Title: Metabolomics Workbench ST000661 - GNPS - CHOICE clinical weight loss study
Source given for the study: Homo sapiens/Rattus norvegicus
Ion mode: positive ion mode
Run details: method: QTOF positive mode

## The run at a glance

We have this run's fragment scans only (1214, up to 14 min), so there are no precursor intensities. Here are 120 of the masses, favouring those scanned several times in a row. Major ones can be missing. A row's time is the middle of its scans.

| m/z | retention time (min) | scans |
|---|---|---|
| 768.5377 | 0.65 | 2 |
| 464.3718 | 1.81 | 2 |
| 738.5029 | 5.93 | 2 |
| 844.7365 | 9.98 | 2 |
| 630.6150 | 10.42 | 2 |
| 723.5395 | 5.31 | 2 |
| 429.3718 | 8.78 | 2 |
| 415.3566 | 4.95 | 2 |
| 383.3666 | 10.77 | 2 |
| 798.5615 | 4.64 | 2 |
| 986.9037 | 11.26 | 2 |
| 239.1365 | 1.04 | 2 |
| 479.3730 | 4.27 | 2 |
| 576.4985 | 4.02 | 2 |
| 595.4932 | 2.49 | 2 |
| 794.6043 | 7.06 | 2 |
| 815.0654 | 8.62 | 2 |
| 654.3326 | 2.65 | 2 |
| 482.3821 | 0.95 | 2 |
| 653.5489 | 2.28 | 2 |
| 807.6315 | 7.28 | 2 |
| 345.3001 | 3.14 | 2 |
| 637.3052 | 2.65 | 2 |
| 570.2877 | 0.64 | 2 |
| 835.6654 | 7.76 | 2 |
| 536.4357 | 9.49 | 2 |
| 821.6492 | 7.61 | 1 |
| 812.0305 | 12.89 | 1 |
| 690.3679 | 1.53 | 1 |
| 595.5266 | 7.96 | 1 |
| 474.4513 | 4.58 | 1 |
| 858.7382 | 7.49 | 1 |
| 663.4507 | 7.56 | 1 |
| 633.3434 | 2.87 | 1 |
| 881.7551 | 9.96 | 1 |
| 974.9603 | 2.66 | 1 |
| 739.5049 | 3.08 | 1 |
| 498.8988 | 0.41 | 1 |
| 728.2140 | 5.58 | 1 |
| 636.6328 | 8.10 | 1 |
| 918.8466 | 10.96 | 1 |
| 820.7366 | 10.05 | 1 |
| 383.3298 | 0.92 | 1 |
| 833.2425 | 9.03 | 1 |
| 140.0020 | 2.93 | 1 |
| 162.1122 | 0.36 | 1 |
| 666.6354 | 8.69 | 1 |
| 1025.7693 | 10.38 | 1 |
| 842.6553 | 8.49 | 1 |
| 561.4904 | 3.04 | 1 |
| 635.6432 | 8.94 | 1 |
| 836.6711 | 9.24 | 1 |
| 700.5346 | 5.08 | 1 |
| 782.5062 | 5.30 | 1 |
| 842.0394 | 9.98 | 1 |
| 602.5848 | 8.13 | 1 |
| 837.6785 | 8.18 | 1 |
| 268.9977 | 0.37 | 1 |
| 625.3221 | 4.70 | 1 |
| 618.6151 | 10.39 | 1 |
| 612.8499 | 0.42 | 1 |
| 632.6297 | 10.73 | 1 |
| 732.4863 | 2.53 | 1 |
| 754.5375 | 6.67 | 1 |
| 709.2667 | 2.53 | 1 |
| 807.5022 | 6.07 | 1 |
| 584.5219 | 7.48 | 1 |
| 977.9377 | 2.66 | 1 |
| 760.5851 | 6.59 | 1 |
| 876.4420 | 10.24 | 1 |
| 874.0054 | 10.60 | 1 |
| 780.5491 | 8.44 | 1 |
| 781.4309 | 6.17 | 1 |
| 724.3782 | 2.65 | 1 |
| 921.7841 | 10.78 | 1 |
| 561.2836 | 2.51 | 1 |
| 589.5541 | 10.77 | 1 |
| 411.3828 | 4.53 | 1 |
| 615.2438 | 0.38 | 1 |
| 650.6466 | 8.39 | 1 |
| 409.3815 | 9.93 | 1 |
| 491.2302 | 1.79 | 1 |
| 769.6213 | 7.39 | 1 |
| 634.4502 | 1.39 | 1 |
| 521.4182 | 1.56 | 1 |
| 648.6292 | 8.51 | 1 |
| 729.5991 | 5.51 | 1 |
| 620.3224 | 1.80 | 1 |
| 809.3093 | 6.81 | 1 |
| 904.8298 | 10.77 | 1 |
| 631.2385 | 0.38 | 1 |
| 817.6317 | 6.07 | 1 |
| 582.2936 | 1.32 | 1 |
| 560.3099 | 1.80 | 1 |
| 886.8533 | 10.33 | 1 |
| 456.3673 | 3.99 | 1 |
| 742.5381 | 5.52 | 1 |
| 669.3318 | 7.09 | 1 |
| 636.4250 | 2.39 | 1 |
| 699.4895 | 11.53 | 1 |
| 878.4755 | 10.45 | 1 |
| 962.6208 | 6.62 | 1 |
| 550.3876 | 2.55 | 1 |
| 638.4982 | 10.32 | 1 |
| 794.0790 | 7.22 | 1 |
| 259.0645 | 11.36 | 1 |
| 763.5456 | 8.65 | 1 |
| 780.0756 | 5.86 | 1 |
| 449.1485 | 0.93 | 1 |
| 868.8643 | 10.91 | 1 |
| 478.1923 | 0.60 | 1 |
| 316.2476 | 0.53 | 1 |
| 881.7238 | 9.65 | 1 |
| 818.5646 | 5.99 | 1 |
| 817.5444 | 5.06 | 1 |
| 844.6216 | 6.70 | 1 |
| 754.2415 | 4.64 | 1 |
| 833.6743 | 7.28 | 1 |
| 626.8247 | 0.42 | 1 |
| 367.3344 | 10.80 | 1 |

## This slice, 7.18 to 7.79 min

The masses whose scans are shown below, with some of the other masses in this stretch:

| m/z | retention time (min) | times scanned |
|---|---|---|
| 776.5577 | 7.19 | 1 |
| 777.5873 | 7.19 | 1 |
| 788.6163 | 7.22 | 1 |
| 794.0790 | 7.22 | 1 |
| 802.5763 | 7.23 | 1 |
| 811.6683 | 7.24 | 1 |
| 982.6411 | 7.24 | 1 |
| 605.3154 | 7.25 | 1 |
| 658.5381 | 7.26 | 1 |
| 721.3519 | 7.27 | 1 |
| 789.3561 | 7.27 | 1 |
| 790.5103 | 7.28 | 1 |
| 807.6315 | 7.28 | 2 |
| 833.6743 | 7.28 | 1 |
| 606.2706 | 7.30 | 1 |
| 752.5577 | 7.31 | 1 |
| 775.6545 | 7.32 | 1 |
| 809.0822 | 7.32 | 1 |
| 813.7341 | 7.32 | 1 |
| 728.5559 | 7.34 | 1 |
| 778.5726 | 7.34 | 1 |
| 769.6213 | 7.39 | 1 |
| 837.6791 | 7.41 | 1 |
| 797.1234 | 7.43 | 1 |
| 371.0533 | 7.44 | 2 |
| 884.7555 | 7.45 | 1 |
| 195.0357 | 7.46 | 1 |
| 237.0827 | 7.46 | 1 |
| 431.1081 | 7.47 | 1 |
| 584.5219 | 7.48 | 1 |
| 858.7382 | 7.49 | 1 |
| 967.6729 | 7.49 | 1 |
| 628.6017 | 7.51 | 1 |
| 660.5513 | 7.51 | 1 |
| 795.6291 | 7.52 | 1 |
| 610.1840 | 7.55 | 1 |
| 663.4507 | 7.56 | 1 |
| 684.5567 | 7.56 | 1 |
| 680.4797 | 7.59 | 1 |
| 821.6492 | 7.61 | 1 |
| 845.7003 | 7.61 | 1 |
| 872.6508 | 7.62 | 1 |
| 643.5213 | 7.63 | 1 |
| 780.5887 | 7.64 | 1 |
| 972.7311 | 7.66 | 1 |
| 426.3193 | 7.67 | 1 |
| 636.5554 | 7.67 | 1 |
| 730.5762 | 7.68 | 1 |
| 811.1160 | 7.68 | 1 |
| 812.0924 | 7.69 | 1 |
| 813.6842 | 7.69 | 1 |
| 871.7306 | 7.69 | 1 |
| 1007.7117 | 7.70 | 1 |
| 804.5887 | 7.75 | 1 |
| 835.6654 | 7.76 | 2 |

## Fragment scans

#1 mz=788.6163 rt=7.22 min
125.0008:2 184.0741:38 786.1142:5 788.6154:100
Level 3: PC 36:1 | C44H86NO8P | [M+H]+.
Peak assignments:
  788.6154 precursor
  184.0741 C5H15NO4P+
  125.0008 C2H6O4P+

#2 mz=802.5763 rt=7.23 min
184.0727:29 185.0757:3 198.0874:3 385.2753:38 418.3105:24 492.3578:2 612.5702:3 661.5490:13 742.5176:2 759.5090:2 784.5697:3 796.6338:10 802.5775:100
Ion formula C47H81NO7P+; adduct and structure open. (p = 0.99). Class: Glycerophospholipids.
Peak assignments:
  802.5775 precursor
  784.5697 C47H79NO6P+ (H2O lost)
  742.5176 C44H73NO6P+ (C3H8O lost)
  385.2753 C25H37O3+
  184.0727 C5H15NO4P+

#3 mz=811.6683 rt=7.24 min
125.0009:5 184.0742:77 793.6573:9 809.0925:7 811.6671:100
Lipid: SM 42:3;O2 (C47H91N2O6P, [M+H]+).
Peak assignments:
  811.6671 precursor
  793.6573 C47H90N2O5P+ (H2O lost)
  184.0742 C5H15NO4P+
  125.0009 C2H6O4P+

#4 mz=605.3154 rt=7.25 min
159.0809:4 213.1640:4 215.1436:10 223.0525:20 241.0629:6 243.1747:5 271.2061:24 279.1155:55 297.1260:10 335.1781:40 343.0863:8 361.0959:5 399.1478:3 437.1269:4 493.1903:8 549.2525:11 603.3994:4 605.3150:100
Formula C33H50O6P2, ion [M+H]+. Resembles Bis (2,4-di-tert-butylphenyl) pentaerythritol diphosphite (P1(Oc2ccc(C(C)(C)C)cc2C(C)(C)C)OCC2(COP(Oc3ccc(C(C)(C)C)cc3C(C)(C)C)OC2)CO1) but not peak for peak; possibly an isomer.
Peak assignments:
  605.3150 precursor
  271.2061 C19H27O+
  243.1747 C17H23O+
  223.0525 C11H12O3P+
  215.1436 C15H19O+
  213.1640 C16H21+
  159.0809 C11H11O+

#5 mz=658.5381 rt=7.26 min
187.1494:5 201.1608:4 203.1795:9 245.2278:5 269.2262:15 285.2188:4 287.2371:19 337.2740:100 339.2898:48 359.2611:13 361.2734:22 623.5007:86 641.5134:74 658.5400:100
DG 38:6, C41H68O5, [M+NH4]+; diacylglycerol by its class-specific fragments.
Peak assignments:
  658.5400 precursor
  641.5134 C41H69O5+ (NH3 lost)
  623.5007 C41H67O4+ (H2O + NH3 lost)
  361.2734 C23H37O3+
  339.2898 C21H39O3+
  337.2740 C21H37O3+
  287.2371 C20H31O+
  269.2262 C20H29+
  245.2278 C18H29+
  203.1795 C15H23+
  187.1494 C14H19+

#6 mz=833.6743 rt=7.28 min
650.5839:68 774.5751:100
Ion formula probably C46H94N2O8P+.

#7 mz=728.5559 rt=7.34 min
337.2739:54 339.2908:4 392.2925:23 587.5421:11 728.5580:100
Tentatively the lipid PE O-36:3 (C41H78NO7P, [M+H]+). (p = 0.52).
Peak assignments:
  728.5580 precursor
  587.5421 C39H71O3+
  392.2925 C20H43NO4P+
  339.2908 C21H39O3+
  337.2739 C21H37O3+

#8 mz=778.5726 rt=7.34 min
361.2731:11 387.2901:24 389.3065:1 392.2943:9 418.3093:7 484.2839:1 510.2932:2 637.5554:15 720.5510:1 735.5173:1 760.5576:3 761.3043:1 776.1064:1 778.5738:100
Tentatively the lipid PE O-40:6 (C45H80NO7P, [M+H]+). (p = 0.55).
Peak assignments:
  778.5738 precursor
  484.2839 C25H43NO6P+
  389.3065 C25H41O3+
  387.2901 C25H39O3+
  361.2731 C23H37O3+

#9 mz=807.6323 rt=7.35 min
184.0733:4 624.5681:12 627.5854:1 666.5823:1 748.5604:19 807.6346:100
[M+Na]+ of SM 40:2;O2, C45H89N2O6P. (p = 0.99).
Peak assignments:
  807.6346 precursor
  748.5604 C42H80NNaO6P+ (C3H9N lost)

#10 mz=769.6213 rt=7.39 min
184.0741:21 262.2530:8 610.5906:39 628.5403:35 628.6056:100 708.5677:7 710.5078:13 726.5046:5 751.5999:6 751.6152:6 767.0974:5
Ion formula C44H86N2O6P+; adduct and structure open. (p = 0.97). Class: Organic phosphoric acids and derivatives.
Peak assignments:
  751.6152 C44H84N2O5P+ (H2O lost)
  708.5677 C42H79NO5P+ (C2H7NO lost)
  628.6056 C42H78NO2+
  262.2530 C18H32N+
  184.0741 C5H15NO4P+

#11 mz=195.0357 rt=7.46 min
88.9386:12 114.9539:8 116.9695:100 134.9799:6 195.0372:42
Likely inorganic or metal-containing ion. (p = 0.80)

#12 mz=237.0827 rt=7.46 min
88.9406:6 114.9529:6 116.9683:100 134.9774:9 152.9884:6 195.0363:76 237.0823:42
Likely inorganic or metal-containing ion. (p = 0.93)

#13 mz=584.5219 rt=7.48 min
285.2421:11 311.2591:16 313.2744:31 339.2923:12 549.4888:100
Lipid: DG 32:1 (C35H66O5, [M+NH4]+). Sum composition; the individual chains are not resolved.
Peak assignments:
  549.4888 C35H65O4+ (H2O + NH3 lost)
  339.2923 C21H39O3+
  313.2744 C19H37O3+
  311.2591 C19H35O3+
  285.2421 C17H33O3+

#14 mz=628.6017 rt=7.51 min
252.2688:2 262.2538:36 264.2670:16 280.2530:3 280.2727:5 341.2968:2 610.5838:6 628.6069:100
Cer 42:3;O2, C42H79NO3, [M+H-H2O]+; ceramide by its class-specific fragments.
Peak assignments:
  628.6069 precursor
  262.2538 C18H32N+
  252.2688 C17H34N+

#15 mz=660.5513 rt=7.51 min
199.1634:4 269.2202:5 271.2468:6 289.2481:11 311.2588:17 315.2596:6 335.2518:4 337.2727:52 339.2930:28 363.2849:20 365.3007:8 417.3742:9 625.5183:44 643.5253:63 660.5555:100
Ion formula C41H74NO5+; adduct and structure open. (p = 0.94). Class: Glycerolipids. This scan alone may not settle the call.
Peak assignments:
  660.5555 precursor
  625.5183 C41H69O4+ (H2O + NH3 lost)
  417.3742 C28H49O2+
  339.2930 C24H37N+•
  337.2727 C21H37O3+
  311.2588 C19H35O3+

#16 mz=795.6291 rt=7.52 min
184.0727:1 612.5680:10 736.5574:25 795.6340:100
Ion formula probably C44H89N2NaO6P+. Another ion of the same compound would help confirm this.

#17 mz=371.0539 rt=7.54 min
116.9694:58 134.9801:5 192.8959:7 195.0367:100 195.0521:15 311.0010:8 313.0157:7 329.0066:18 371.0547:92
Likely metal adduct ion. (p = 0.78)

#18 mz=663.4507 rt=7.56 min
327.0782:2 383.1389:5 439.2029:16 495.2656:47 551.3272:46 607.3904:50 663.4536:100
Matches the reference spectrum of Tris(2,4-di-tert-butylphenyl)phosphate. Formula C42H63O4P, ion [M+H]+, structure CC(C)(C)c1ccc(OP(=O)(Oc2ccc(C(C)(C)C)cc2C(C)(C)C)Oc2ccc(C(C)(C)C)cc2C(C)(C)C)c(C(C)(C)C)c1. Compound class: Organic acids and derivatives > Organic phosphoric acids and derivatives.
Peak assignments:
  663.4536 precursor
  607.3904 C38H56O4P+ (C4H8 lost)
  551.3272 C34H48O4P+
  495.2656 C30H40O4P+
  439.2029 C26H32O4P+
  383.1389 C22H24O4P+

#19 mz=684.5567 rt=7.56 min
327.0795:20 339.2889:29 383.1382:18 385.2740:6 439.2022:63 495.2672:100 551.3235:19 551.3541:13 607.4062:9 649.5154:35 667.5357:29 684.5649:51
The fragments point to diacylglycerol: DG 18:1_22:6, C43H70O5, [M+NH4]+.
Peak assignments:
  684.5649 precursor
  667.5357 C43H71O5+ (NH3 lost)
  649.5154 C43H69O4+ (H2O + NH3 lost)
  385.2740 C25H37O3+
  339.2889 C21H39O3+

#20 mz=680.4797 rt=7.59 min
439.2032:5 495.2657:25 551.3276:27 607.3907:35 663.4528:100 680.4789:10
Comes out with scan 18, and together they fit one molecule, C42H63O4P, as [M+H]+ there and [M+NH4]+ here. [M+NH4]+ of C42H63O4P, probably Tris(2,4-di-tert-butylphenyl)phosphate, CC(C)(C)c1ccc(OP(=O)(Oc2ccc(C(C)(C)C)cc2C(C)(C)C)Oc2ccc(C(C)(C)C)cc2C(C)(C)C)c(C(C)(C)C)c1. (p = 0.73). Class: Organic phosphoric acids and derivatives.
Peak assignments:
  680.4789 precursor
  663.4528 C42H64O4P+ (NH3 lost)
  607.3907 C38H56O4P+ (C4H11N lost)
  551.3276 C34H48O4P+
  495.2657 C30H40O4P+
  439.2032 C26H32O4P+
Possible structures for C42H63O4P [M+NH4]+ (probability):
  Tris(2,4-di-tert-butylphenyl)phosphate, CC(C)(C)c1ccc(OP(=O)(Oc2ccc(C(C)(C)C)cc2C(C)(C)C)Oc2ccc(C(C)(C)C)cc2C(C)(C)C)c(C(C)(C)C)c1 0.73
  tris(3,5-ditert-butylphenyl) phosphate, CC(C)(C)c1cc(OP(=O)(Oc2cc(C(C)(C)C)cc(C(C)(C)C)c2)Oc2cc(C(C)(C)C)cc(C(C)(C)C)c2)cc(C(C)(C)C)c1 0.04
  other 0.23

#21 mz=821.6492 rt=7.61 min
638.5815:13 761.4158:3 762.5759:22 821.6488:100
Likely formula C46H91N2O6P ([M+Na]+, ion C46H91N2NaO6P+). (p = 0.99). Class: Sphingolipids.
Peak assignments:
  821.6488 precursor
  762.5759 C43H82NNaO6P+ (C3H9N lost)

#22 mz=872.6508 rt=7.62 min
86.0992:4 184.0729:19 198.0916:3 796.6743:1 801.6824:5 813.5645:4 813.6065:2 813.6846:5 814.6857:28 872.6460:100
Ion formula probably C50H92NNaO7P+.

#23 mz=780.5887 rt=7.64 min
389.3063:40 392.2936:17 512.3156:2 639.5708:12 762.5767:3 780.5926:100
Tentatively the lipid PE O-40:5 (C45H82NO7P, [M+H]+). (p = 0.52).
Peak assignments:
  780.5926 precursor
  762.5767 C45H81NO6P+ (H2O lost)
  639.5708 C43H75O3+
  512.3156 C27H47NO6P+
  389.3063 C25H41O3+

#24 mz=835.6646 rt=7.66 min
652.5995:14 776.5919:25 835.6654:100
[M+Na]+ of SM 42:2;O2, C47H93N2O6P. (p = 0.99).
Peak assignments:
  835.6654 precursor
  776.5919 C44H84NNaO6P+ (C3H9N lost)

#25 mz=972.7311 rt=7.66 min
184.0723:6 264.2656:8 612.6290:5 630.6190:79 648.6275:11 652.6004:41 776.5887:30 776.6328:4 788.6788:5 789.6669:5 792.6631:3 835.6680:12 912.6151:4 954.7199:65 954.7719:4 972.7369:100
Likely formula C54H101NO13 ([M+H]+, ion C54H102NO13+). (p = 1.00). Class: Sphingolipids.
Peak assignments:
  972.7369 precursor
  954.7199 C54H100NO12+ (H2O lost)
  835.6680 C50H91O9+
  789.6669 C49H89O7+
  788.6788 C49H90NO6+
  776.5887 C42H82NO11+
  648.6275 C42H82NO3+
  630.6190 C42H80NO2+
  612.6290 C39H82NO3+

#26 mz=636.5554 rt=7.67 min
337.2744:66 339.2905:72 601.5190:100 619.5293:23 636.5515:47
Level 3: DG 18:1_18:2 | C39H70O5 | [M+NH4]+.
Peak assignments:
  636.5515 precursor
  619.5293 C39H71O5+ (NH3 lost)
  601.5190 C39H69O4+ (H2O + NH3 lost)
  339.2905 C21H39O3+
  337.2744 C21H37O3+

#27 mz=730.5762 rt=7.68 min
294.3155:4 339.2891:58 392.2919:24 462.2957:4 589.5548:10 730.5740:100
Tentatively the lipid PE O-36:2 (C41H80NO7P, [M+H]+). (p = 0.55).
Peak assignments:
  730.5740 precursor
  589.5548 C39H73O3+
  462.2957 C23H45NO6P+
  392.2919 C20H43NO4P+
  339.2891 C21H39O3+
  294.3155 C20H40N+

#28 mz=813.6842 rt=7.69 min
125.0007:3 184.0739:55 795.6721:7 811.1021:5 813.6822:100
Appears at about the same time as scan 24, and together they fit one molecule, C47H93N2O6P, as [M+Na]+ there and [M+H]+ here. Lipid: SM 42:2;O2 (C47H93N2O6P, [M+H]+).
Peak assignments:
  813.6822 precursor
  795.6721 C47H92N2O5P+ (H2O lost)
  184.0739 C5H15NO4P+
  125.0007 C2H6O4P+

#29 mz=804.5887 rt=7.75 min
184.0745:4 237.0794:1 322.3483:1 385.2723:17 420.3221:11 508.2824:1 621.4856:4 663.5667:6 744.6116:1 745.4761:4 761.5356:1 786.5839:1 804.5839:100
Formula: undetermined. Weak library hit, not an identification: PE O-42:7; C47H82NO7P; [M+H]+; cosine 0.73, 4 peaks. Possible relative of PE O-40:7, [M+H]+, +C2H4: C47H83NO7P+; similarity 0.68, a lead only.

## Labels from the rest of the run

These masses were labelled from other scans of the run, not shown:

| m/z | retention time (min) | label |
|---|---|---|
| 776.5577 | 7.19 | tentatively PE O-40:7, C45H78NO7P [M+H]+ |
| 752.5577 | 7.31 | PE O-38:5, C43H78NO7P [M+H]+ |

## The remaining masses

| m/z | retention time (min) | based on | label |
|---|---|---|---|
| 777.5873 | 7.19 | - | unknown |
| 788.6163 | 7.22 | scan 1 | PC 36:1, C44H86NO8P [M+H]+ |
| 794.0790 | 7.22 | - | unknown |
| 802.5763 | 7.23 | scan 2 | C47H81NO7P+ |
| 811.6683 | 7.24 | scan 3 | SM 42:3;O2, C47H91N2O6P [M+H]+ |
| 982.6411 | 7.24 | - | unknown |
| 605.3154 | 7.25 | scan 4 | tentatively Bis (2,4-di-tert-butylphenyl) pentaerythritol diphosphite or an isomer, C33H50O6P2 [M+H]+, usually a lab contaminant |
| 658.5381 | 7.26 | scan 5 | DG 38:6, C41H68O5 [M+NH4]+ |
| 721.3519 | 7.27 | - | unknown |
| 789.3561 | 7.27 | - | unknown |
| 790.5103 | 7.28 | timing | probably [M+K]+ of the molecule that gives 752.5577 (PE O-38:5) |
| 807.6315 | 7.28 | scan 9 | SM 40:2;O2, C45H89N2O6P [M+Na]+ |
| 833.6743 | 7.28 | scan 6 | tentatively C46H94N2O8P+ |
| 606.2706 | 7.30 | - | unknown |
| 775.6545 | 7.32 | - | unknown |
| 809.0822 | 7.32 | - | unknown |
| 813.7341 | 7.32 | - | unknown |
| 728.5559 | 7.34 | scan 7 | tentatively PE O-36:3, C41H78NO7P [M+H]+ |
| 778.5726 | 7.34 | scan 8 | tentatively PE O-40:6, C45H80NO7P [M+H]+ |
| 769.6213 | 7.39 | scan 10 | C44H86N2O6P+ |
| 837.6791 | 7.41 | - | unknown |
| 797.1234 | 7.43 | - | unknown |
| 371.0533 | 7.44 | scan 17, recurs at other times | probably a metal adduct ion (perhaps background, or a peak's tail) |
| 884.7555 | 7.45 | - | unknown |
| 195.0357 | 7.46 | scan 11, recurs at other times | probably an inorganic or metal-containing ion (perhaps background, or a peak's tail) |
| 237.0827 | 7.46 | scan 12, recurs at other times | probably an inorganic or metal-containing ion (perhaps background, or a peak's tail) |
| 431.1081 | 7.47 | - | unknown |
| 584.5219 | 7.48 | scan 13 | DG 32:1, C35H66O5 [M+NH4]+ |
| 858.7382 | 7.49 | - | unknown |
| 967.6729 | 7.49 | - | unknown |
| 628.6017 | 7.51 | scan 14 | Cer 42:3;O2, C42H79NO3 [M+H-H2O]+ |
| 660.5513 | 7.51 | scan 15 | probably C41H74NO5+ |
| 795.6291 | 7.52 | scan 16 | tentatively C44H89N2NaO6P+ |
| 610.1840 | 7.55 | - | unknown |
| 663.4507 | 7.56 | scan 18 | putatively Tris(2,4-di-tert-butylphenyl)phosphate, C42H63O4P [M+H]+, usually a lab contaminant |
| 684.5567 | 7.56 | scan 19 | DG 18:1_22:6, C43H70O5 [M+NH4]+ |
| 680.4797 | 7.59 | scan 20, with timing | probably [M+NH4]+ of the molecule that gives 663.4507 (putatively Tris(2,4-di-tert-butylphenyl)phosphate), usually a lab contaminant |
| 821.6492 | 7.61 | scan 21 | probably C46H91N2O6P [M+Na]+ |
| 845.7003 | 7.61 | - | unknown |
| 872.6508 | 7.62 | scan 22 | tentatively C50H92NNaO7P+ |
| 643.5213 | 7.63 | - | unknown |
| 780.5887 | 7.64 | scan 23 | tentatively PE O-40:5, C45H82NO7P [M+H]+ |
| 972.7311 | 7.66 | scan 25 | probably C54H101NO13 [M+H]+ |
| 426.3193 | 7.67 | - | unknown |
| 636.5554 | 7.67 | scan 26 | DG 18:1_18:2, C39H70O5 [M+NH4]+ |
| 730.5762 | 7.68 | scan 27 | tentatively PE O-36:2, C41H80NO7P [M+H]+ |
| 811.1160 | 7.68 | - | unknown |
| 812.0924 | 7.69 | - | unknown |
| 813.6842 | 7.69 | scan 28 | SM 42:2;O2, C47H93N2O6P [M+H]+ |
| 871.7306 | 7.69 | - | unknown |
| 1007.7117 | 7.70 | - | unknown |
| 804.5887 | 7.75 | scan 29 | unknown |
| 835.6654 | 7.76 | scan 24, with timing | probably [M+Na]+ of the molecule that gives 813.6842 (SM 42:2;O2) |

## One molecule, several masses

- At 7.31 min, 2 masses probably come from one molecule, PE O-38:5 (C43H78NO7P): 752.5577 [M+H]+ and 790.5103 [M+K]+.
- At 7.56 min, 2 masses probably come from one molecule, putatively Tris(2,4-di-tert-butylphenyl)phosphate (C42H63O4P), usually a lab contaminant: 663.4507 [M+H]+ and 680.4797 [M+NH4]+.
- At 7.69 min, 2 masses probably come from one molecule, SM 42:2;O2 (C47H93N2O6P): 813.6842 [M+H]+ and 835.6654 [M+Na]+.